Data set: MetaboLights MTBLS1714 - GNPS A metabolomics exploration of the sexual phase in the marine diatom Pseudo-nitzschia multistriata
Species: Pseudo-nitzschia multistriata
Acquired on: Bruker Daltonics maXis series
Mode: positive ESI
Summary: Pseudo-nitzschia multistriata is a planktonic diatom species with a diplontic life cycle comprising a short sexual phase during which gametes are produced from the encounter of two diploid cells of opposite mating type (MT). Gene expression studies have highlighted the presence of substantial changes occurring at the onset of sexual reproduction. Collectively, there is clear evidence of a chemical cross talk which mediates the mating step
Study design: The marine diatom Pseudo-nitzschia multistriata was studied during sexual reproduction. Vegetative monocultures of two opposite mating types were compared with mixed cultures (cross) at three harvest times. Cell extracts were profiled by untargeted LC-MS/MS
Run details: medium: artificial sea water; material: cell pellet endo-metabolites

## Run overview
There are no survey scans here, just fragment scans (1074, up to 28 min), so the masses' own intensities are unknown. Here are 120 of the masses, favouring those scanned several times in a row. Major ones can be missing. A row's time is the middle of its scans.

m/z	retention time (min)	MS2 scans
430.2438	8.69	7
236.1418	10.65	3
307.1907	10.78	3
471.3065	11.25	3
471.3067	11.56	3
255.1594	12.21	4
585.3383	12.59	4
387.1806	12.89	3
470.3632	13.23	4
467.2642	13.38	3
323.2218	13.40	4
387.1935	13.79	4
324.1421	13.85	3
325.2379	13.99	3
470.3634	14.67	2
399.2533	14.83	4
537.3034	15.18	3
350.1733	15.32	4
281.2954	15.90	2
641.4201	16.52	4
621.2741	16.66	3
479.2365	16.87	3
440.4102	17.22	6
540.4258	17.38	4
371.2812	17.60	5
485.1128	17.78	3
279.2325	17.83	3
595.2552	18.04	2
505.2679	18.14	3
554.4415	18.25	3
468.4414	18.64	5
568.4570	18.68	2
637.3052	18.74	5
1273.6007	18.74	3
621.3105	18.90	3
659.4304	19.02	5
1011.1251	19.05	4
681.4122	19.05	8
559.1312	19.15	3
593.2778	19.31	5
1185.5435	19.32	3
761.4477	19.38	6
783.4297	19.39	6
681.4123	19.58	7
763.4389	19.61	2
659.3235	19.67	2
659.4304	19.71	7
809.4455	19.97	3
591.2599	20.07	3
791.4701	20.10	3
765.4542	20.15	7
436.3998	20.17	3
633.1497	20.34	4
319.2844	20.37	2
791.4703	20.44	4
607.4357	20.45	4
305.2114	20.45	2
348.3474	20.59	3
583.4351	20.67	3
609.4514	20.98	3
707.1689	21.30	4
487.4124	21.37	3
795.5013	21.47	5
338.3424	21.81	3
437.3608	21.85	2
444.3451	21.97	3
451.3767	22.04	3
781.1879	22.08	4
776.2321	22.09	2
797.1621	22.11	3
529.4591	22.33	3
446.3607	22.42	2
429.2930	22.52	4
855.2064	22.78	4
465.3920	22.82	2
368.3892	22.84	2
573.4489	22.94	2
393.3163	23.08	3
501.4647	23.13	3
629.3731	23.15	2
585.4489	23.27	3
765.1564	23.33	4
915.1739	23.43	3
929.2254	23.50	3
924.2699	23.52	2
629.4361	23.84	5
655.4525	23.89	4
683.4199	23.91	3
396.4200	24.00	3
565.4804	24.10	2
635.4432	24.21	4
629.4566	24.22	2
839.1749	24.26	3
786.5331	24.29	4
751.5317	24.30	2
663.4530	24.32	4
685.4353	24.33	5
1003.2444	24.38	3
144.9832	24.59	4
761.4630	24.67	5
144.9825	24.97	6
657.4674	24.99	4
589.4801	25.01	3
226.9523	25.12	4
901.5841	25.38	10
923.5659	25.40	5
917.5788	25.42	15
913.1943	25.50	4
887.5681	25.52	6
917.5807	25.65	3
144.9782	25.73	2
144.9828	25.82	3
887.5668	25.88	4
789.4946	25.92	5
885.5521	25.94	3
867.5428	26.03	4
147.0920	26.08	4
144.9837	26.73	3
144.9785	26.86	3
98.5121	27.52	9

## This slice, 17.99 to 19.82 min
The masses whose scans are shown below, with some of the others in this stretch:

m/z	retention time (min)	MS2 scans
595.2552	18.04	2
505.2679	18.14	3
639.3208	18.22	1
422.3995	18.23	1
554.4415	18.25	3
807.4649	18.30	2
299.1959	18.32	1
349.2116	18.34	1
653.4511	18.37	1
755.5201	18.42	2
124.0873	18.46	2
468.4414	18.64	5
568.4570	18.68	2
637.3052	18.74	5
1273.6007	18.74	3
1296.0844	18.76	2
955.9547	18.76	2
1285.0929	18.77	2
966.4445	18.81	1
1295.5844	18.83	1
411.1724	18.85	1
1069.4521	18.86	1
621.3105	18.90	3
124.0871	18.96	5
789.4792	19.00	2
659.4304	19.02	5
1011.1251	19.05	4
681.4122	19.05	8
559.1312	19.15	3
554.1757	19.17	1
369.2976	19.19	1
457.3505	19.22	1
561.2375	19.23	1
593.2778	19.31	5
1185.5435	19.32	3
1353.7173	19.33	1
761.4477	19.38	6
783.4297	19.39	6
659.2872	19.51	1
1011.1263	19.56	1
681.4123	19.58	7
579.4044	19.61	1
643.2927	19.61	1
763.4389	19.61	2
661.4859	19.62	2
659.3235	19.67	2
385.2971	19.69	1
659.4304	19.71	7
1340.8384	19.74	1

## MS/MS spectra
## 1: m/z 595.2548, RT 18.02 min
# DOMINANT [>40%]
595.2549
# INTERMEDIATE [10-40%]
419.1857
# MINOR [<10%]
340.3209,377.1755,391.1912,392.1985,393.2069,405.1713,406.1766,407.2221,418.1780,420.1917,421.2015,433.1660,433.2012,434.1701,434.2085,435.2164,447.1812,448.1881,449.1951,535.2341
Ion formula probably C34H35N4O6+. (p = 0.51).
Ranked candidates for C34H34N4O6 [M+H]+:
- COC(=O)CCC1=C(C)c2cc3[nH]c(cc4nc(cc5[nH]c(cc1n2)c(CCC(=O)OC)c5C)C(C=O)=C4C)c(C=O)c3C 0.19
- other 0.81
Peak assignments:
- m/z 406.1766 C23H24N3O4+
- m/z 420.1917 C24H26N3O4+
- m/z 434.1701 C24H24N3O5+
- m/z 434.2085 C25H28N3O4+
- m/z 448.1881 C25H26N3O5+
- m/z 535.2341 C32H31N4O4+
- m/z 595.2549 C34H35N4O6+ precursor

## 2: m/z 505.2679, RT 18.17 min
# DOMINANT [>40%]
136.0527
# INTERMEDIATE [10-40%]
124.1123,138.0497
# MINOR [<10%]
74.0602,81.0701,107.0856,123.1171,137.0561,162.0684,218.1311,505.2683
Fragments with one fitting formula: 124.1123 C8H14N+, 123.1171 C9H15+, 74.0602 C3H8NO+.

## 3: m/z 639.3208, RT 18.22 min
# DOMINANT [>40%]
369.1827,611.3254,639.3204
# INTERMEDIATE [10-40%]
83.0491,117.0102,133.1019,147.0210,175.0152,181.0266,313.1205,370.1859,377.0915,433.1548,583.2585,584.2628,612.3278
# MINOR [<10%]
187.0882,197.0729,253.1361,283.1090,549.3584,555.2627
Losses from the precursor: CO to 611.3254, C4H8 to 583.2585. Fragments with one fitting formula: 133.1019 C10H13+, 83.0491 C5H7O+.

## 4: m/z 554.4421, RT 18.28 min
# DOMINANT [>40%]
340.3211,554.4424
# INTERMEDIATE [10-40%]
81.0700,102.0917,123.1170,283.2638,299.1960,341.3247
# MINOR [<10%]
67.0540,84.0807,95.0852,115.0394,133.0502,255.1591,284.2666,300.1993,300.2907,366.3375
Ion formula C32H60NO6+; adduct and structure open. (p = 0.94). Class: Fatty Acyls. This scan alone may not settle the call.
Peak assignments:
- m/z 81.0700 C6H9+
- m/z 84.0807 C5H10N+
- m/z 102.0917 C5H12NO+
- m/z 115.0394 C5H7O3+
- m/z 123.1170 C9H15+
- m/z 283.2638 C18H35O2+
- m/z 340.3211 C21H42NO2+
- m/z 554.4424 C32H60NO6+ precursor

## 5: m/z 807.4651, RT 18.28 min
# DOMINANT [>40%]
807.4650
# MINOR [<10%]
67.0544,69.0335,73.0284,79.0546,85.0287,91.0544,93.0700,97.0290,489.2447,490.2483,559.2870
Fragments with one fitting formula: 97.0290 C5H5O2+, 93.0700 C7H9+, 91.0544 C7H7+, 85.0287 C4H5O2+, 79.0546 C6H7+, 73.0284 C3H5O2+, 69.0335 C4H5O+, 67.0544 C5H7+. Often a marker: 91.0544 (benzyl or tropylium); isomers are possible.

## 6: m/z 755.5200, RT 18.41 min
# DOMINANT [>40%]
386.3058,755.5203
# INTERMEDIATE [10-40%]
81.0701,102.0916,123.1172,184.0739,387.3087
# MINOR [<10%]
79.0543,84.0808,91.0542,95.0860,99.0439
Fragments with one fitting formula: 123.1172 C9H15+, 102.0916 C5H12NO+, 91.0542 C7H7+, 84.0808 C5H10N+, 81.0701 C6H9+, 79.0543 C6H7+.

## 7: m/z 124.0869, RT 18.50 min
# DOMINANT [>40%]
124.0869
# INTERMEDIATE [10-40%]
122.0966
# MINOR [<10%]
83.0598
Ion formula probably C6H10N3+.

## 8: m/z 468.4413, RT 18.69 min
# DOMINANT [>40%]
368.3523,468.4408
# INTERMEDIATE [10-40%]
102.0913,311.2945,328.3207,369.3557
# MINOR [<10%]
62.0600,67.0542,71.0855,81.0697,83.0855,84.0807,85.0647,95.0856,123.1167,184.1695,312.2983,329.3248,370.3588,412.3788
Tentatively CCCCCCCCCCCCCCCCCC(=O)OCCN1C(C)(C)CC(O)CC1(C)C or a related isomer (C29H57NO3, [M+H]+). (p = 0.69).
Peak assignments:
- m/z 62.0600 C2H8NO+
- m/z 81.0697 C6H9+
- m/z 84.0807 C5H10N+
- m/z 85.0647 C5H9O+
- m/z 102.0913 C5H12NO+
- m/z 311.2945 C20H39O2+
- m/z 328.3207 C20H42NO2+
- m/z 368.3523 C23H46NO2+
- m/z 412.3788 C25H50NO3+
- m/z 468.4408 C29H58NO3+ precursor

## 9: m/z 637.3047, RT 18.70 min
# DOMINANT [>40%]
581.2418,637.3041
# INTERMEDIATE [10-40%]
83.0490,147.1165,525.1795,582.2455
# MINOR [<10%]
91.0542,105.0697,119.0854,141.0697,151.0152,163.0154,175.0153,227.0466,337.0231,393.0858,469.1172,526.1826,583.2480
Ion formula probably C33H51O8P2+. (p = 0.70).
Peak assignments:
- m/z 83.0490 C5H7O+
- m/z 91.0542 C7H7+
- m/z 147.1165 C11H15+
- m/z 175.0153 C6H8O4P+
- m/z 337.0231 C11H15O8P2+
- m/z 393.0858 C15H23O8P2+
- m/z 525.1795 C25H35O8P2+
- m/z 581.2418 C29H43O8P2+
- m/z 637.3041 C33H51O8P2+ precursor

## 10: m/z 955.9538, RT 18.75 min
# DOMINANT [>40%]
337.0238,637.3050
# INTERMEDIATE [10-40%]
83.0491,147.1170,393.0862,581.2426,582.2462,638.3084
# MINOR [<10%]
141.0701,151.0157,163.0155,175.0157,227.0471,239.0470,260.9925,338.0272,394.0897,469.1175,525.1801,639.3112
Fragments with one fitting formula: 147.1170 C11H15+, 83.0491 C5H7O+.

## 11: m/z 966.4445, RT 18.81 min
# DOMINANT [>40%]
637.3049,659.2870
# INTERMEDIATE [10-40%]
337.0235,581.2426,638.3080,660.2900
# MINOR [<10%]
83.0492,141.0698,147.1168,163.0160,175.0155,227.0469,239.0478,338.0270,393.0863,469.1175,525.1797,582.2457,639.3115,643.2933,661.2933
Fragments with one fitting formula: 147.1168 C11H15+, 83.0492 C5H7O+.

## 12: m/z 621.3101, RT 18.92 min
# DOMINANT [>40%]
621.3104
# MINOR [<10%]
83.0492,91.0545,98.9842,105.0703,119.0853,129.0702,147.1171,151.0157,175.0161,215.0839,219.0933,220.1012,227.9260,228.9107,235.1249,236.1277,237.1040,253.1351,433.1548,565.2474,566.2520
Losses from the precursor: C4H8 to 565.2474. Fragments with one fitting formula: 147.1171 C11H15+, 129.0702 C10H9+, 119.0853 C9H11+, 105.0703 C8H9+, 91.0545 C7H7+, 83.0492 C5H7O+. Often a marker: 91.0545 (benzyl or tropylium); isomers are possible.

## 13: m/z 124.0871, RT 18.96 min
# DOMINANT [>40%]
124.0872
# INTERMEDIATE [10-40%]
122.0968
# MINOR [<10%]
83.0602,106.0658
Ion formula probably C6H10N3+.

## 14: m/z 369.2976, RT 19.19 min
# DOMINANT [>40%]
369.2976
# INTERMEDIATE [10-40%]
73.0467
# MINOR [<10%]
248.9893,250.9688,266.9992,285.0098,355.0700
Reads as siloxane background ion. (p = 0.95)

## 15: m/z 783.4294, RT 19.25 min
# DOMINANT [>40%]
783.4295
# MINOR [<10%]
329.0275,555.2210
Ion formula probably C42H64NaO12+. (p = 0.54).
Peak assignments:
- m/z 329.0275 C14H10NaO8+
- m/z 555.2210 C28H36NaO10+
- m/z 783.4295 C42H64NaO12+ precursor

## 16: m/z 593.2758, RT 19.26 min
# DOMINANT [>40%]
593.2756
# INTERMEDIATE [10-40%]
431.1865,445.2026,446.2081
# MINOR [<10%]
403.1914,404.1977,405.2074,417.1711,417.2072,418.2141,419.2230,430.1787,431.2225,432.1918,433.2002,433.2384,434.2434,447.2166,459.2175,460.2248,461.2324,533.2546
C35H37N4O5+; most likely C35H36N4O5 as [M+H]+. No structure assigned. (p = 0.82). Class: Tetrapyrroles and derivatives.
Peak assignments:
- m/z 404.1977 C24H26N3O3+
- m/z 418.2141 C25H28N3O3+
- m/z 446.2081 C26H28N3O4+
- m/z 460.2248 C27H30N3O4+
- m/z 533.2546 C33H33N4O3+
- m/z 593.2756 C35H37N4O5+ precursor

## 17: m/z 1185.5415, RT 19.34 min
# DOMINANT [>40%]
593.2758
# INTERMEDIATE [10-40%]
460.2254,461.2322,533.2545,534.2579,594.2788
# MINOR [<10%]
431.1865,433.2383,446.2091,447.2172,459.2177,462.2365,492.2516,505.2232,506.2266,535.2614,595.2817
Ion formula probably C70H73N8O10+. Much of the strong signal is not assigned to this ion.

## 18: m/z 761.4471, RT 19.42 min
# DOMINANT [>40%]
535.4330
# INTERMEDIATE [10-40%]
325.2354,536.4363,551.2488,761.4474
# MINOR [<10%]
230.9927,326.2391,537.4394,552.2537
A weak lead: SQDG 28:0, C37H70O12S, [M+Na]+. This scan alone may not settle the call. (p = 0.63).
Peak assignments:
- m/z 325.2354 C17H34NaO4+
- m/z 551.2488 C23H44NaO11S+
- m/z 761.4474 C37H70NaO12S+ precursor

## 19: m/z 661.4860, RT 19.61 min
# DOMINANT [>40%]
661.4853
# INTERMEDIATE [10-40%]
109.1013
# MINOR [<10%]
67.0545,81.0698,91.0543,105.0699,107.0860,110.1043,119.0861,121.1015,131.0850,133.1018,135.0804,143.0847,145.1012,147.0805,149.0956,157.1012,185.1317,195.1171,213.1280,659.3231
Candidate ion formulas, none certain: C36H69O10+ 0.16; C43H65O5+ 0.09. Fragments with one fitting formula: 157.1012 C12H13+, 145.1012 C11H13+, 133.1018 C10H13+, 131.0850 C10H11+, 121.1015 C9H13+, 119.0861 C9H11+, 109.1013 C8H13+, 107.0860 C8H11+, 105.0699 C8H9+, 91.0543 C7H7+, 81.0698 C6H9+, 67.0545 C5H7+.

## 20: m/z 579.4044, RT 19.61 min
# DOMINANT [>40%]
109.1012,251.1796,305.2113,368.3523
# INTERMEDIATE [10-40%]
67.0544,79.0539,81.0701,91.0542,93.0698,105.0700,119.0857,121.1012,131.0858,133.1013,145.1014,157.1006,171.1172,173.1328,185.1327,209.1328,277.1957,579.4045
Ion formula probably C37H55O5+.
Peak assignments:
- m/z 67.0544 C5H7+
- m/z 79.0539 C6H7+
- m/z 81.0701 C6H9+
- m/z 91.0542 C7H7+
- m/z 93.0698 C7H9+
- m/z 105.0700 C8H9+
- m/z 109.1012 C8H13+
- m/z 119.0857 C9H11+
- m/z 121.1012 C9H13+
- m/z 131.0858 C10H11+
- m/z 133.1013 C10H13+
- m/z 145.1014 C11H13+
- m/z 157.1006 C12H13+
- m/z 171.1172 C13H15+
- m/z 173.1328 C13H17+
- m/z 185.1327 C14H17+
- m/z 209.1328 C16H17+
- m/z 251.1796 C19H23+
- m/z 277.1957 C21H25+
- m/z 305.2113 C19H29O3+
- m/z 579.4045 C37H55O5+ precursor

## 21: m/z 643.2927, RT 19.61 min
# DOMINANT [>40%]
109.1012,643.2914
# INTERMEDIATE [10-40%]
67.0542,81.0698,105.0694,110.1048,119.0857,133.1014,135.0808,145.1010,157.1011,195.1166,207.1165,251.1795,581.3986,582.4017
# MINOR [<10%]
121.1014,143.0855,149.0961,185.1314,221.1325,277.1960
C33H50NaO7P2+; most likely C33H50O7P2 as [M+Na]+. No structure assigned. Another ion of the same compound would help confirm this. (p = 0.75).
Peak assignments:
- m/z 67.0542 C5H7+
- m/z 81.0698 C6H9+
- m/z 105.0694 C8H9+
- m/z 109.1012 C8H13+
- m/z 119.0857 C9H11+
- m/z 121.1014 C9H13+
- m/z 133.1014 C10H13+
- m/z 135.0808 C9H11O+
- m/z 143.0855 C11H11+
- m/z 145.1010 C11H13+
- m/z 149.0961 C10H13O+
- m/z 157.1011 C12H13+
- m/z 195.1166 C15H15+
- m/z 207.1165 C16H15+
- m/z 221.1325 C17H17+
- m/z 251.1795 C19H23+
- m/z 277.1960 C21H25+
- m/z 643.2914 C33H50NaO7P2+ precursor

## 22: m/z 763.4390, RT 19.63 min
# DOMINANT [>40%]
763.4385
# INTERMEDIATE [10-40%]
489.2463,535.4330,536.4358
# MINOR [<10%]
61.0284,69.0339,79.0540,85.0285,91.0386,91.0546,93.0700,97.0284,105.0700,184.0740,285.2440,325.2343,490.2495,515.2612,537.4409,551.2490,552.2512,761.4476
Fragments with one fitting formula: 105.0700 C8H9+, 97.0284 C5H5O2+, 91.0546 C7H7+.

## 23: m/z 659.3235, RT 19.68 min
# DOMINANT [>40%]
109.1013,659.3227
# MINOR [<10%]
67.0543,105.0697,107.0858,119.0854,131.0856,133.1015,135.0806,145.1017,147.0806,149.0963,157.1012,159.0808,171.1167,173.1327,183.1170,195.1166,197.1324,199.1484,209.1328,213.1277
Candidate ion formulas, none certain: C27H51N2O16+ 0.24; C39H47O9+ 0.14. Fragments with one fitting formula: 173.1327 C13H17+, 171.1167 C13H15+, 157.1012 C12H13+, 149.0963 C10H13O+, 145.1017 C11H13+, 135.0806 C9H11O+, 133.1015 C10H13+, 131.0856 C10H11+, 119.0854 C9H11+, 109.1013 C8H13+, 107.0858 C8H11+, 105.0697 C8H9+, 67.0543 C5H7+.

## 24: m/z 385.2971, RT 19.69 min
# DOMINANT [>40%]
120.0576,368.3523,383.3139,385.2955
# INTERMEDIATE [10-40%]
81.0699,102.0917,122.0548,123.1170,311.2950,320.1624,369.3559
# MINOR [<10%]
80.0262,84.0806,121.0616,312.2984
Fragments with one fitting formula: 123.1170 C9H15+, 102.0917 C5H12NO+, 84.0806 C5H10N+, 81.0699 C6H9+.

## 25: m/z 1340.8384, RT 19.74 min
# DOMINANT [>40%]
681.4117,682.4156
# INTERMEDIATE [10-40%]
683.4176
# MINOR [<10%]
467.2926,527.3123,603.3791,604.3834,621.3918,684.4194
Ion formula probably C84H116NaO12+. What was isolated is the M+1 isotope of that ion.

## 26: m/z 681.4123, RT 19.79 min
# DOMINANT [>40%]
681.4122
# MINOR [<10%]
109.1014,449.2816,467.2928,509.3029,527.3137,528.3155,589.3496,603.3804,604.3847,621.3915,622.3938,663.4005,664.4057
Likely Fucoxanthin, CC(=O)OC1CC(C)(C)C(=C=CC(C)=CC=CC(C)=CC=CC=C(C)C=CC=C(C)C(=O)CC23OC2(C)CC(O)CC3(C)C)C(C)(O)C1 (C42H58O6, [M+Na]+). (p = 0.81). Class: Prenol lipids.
Ranked candidates for C42H58O6 [M+Na]+:
- Fucoxanthin, CC(=O)OC1CC(C)(C)C(=C=CC(C)=CC=CC(C)=CC=CC=C(C)C=CC=C(C)C(=O)CC23OC2(C)CC(O)CC3(C)C)C(C)(O)C1 0.81
- CC(=O)OC1CC(C)(C)C2(C=CC(C)=CC=CC(C)=CC=CC=C(C)C=CC=C(C)C(=O)CC34OC3(C)CC(O)CC4(C)C)OC2(C)C1 0.03
- other 0.16
Peak assignments:
- m/z 109.1014 C8H13+
- m/z 449.2816 C31H38NaO+
- m/z 509.3029 C33H42NaO3+
- m/z 589.3496 C35H50NaO6+
- m/z 603.3804 C40H52NaO3+
- m/z 621.3915 C40H54NaO4+
- m/z 663.4005 C42H56NaO5+
- m/z 681.4122 C42H58NaO6+ precursor

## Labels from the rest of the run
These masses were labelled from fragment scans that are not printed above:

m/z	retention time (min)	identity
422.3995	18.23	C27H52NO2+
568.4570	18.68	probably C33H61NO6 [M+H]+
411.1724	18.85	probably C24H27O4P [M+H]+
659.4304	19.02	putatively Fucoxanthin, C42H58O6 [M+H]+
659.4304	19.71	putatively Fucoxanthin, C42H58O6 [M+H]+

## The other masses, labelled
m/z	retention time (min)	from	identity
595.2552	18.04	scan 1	tentatively C34H35N4O6+
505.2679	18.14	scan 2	unknown
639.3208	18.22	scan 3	unknown
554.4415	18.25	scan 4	probably C32H60NO6+
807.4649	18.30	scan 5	unknown
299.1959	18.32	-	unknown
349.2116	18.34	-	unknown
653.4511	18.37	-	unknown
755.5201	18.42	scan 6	unknown
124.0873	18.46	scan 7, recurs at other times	tentatively C6H10N3+ (perhaps background, or a peak's tail)
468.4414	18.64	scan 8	tentatively CCCCCCCCCCCCCCCCCC(=O)OCCN1C(C)(C)CC(O)CC1(C)C or an isomer, C29H57NO3 [M+H]+, usually a lab contaminant
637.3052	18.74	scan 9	tentatively C33H51O8P2+
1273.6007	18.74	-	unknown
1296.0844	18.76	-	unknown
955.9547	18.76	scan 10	unknown
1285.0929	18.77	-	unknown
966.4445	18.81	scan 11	unknown
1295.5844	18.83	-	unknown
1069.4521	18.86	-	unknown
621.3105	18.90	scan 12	unknown
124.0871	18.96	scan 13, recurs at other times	tentatively C6H10N3+ (perhaps background, or a peak's tail)
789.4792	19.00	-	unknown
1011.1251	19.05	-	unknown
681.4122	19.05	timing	probably [M+Na]+ of the molecule that gives 659.4304 (putatively Fucoxanthin)
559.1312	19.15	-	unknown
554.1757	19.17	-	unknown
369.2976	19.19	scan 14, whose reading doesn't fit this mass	unknown
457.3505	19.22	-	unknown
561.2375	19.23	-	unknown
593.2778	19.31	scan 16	probably C35H36N4O5 [M+H]+
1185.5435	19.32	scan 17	tentatively C70H73N8O10+ (the spectrum may be mixed)
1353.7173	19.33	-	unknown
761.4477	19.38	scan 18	tentatively SQDG 28:0, C37H70O12S [M+Na]+
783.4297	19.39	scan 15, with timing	tentatively C42H64NaO12+, though it may just be [M+2Na-H]+ of the molecule that gives 761.4477 (tentatively SQDG 28:0)
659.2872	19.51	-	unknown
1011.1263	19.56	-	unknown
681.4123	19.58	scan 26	likely Fucoxanthin, C42H58O6 [M+Na]+
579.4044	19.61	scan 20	tentatively C37H55O5+
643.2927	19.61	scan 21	probably C33H50O7P2 [M+Na]+
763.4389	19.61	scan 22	unknown
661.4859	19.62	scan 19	unknown
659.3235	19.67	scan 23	unknown
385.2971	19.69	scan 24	unknown
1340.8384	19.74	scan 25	perhaps an isotope peak of C84H116NaO12+

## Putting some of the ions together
- At 19.02 min, 2 masses probably come from one molecule, putatively Fucoxanthin (C42H58O6): 659.4304 [M+H]+ and 681.4122 [M+Na]+.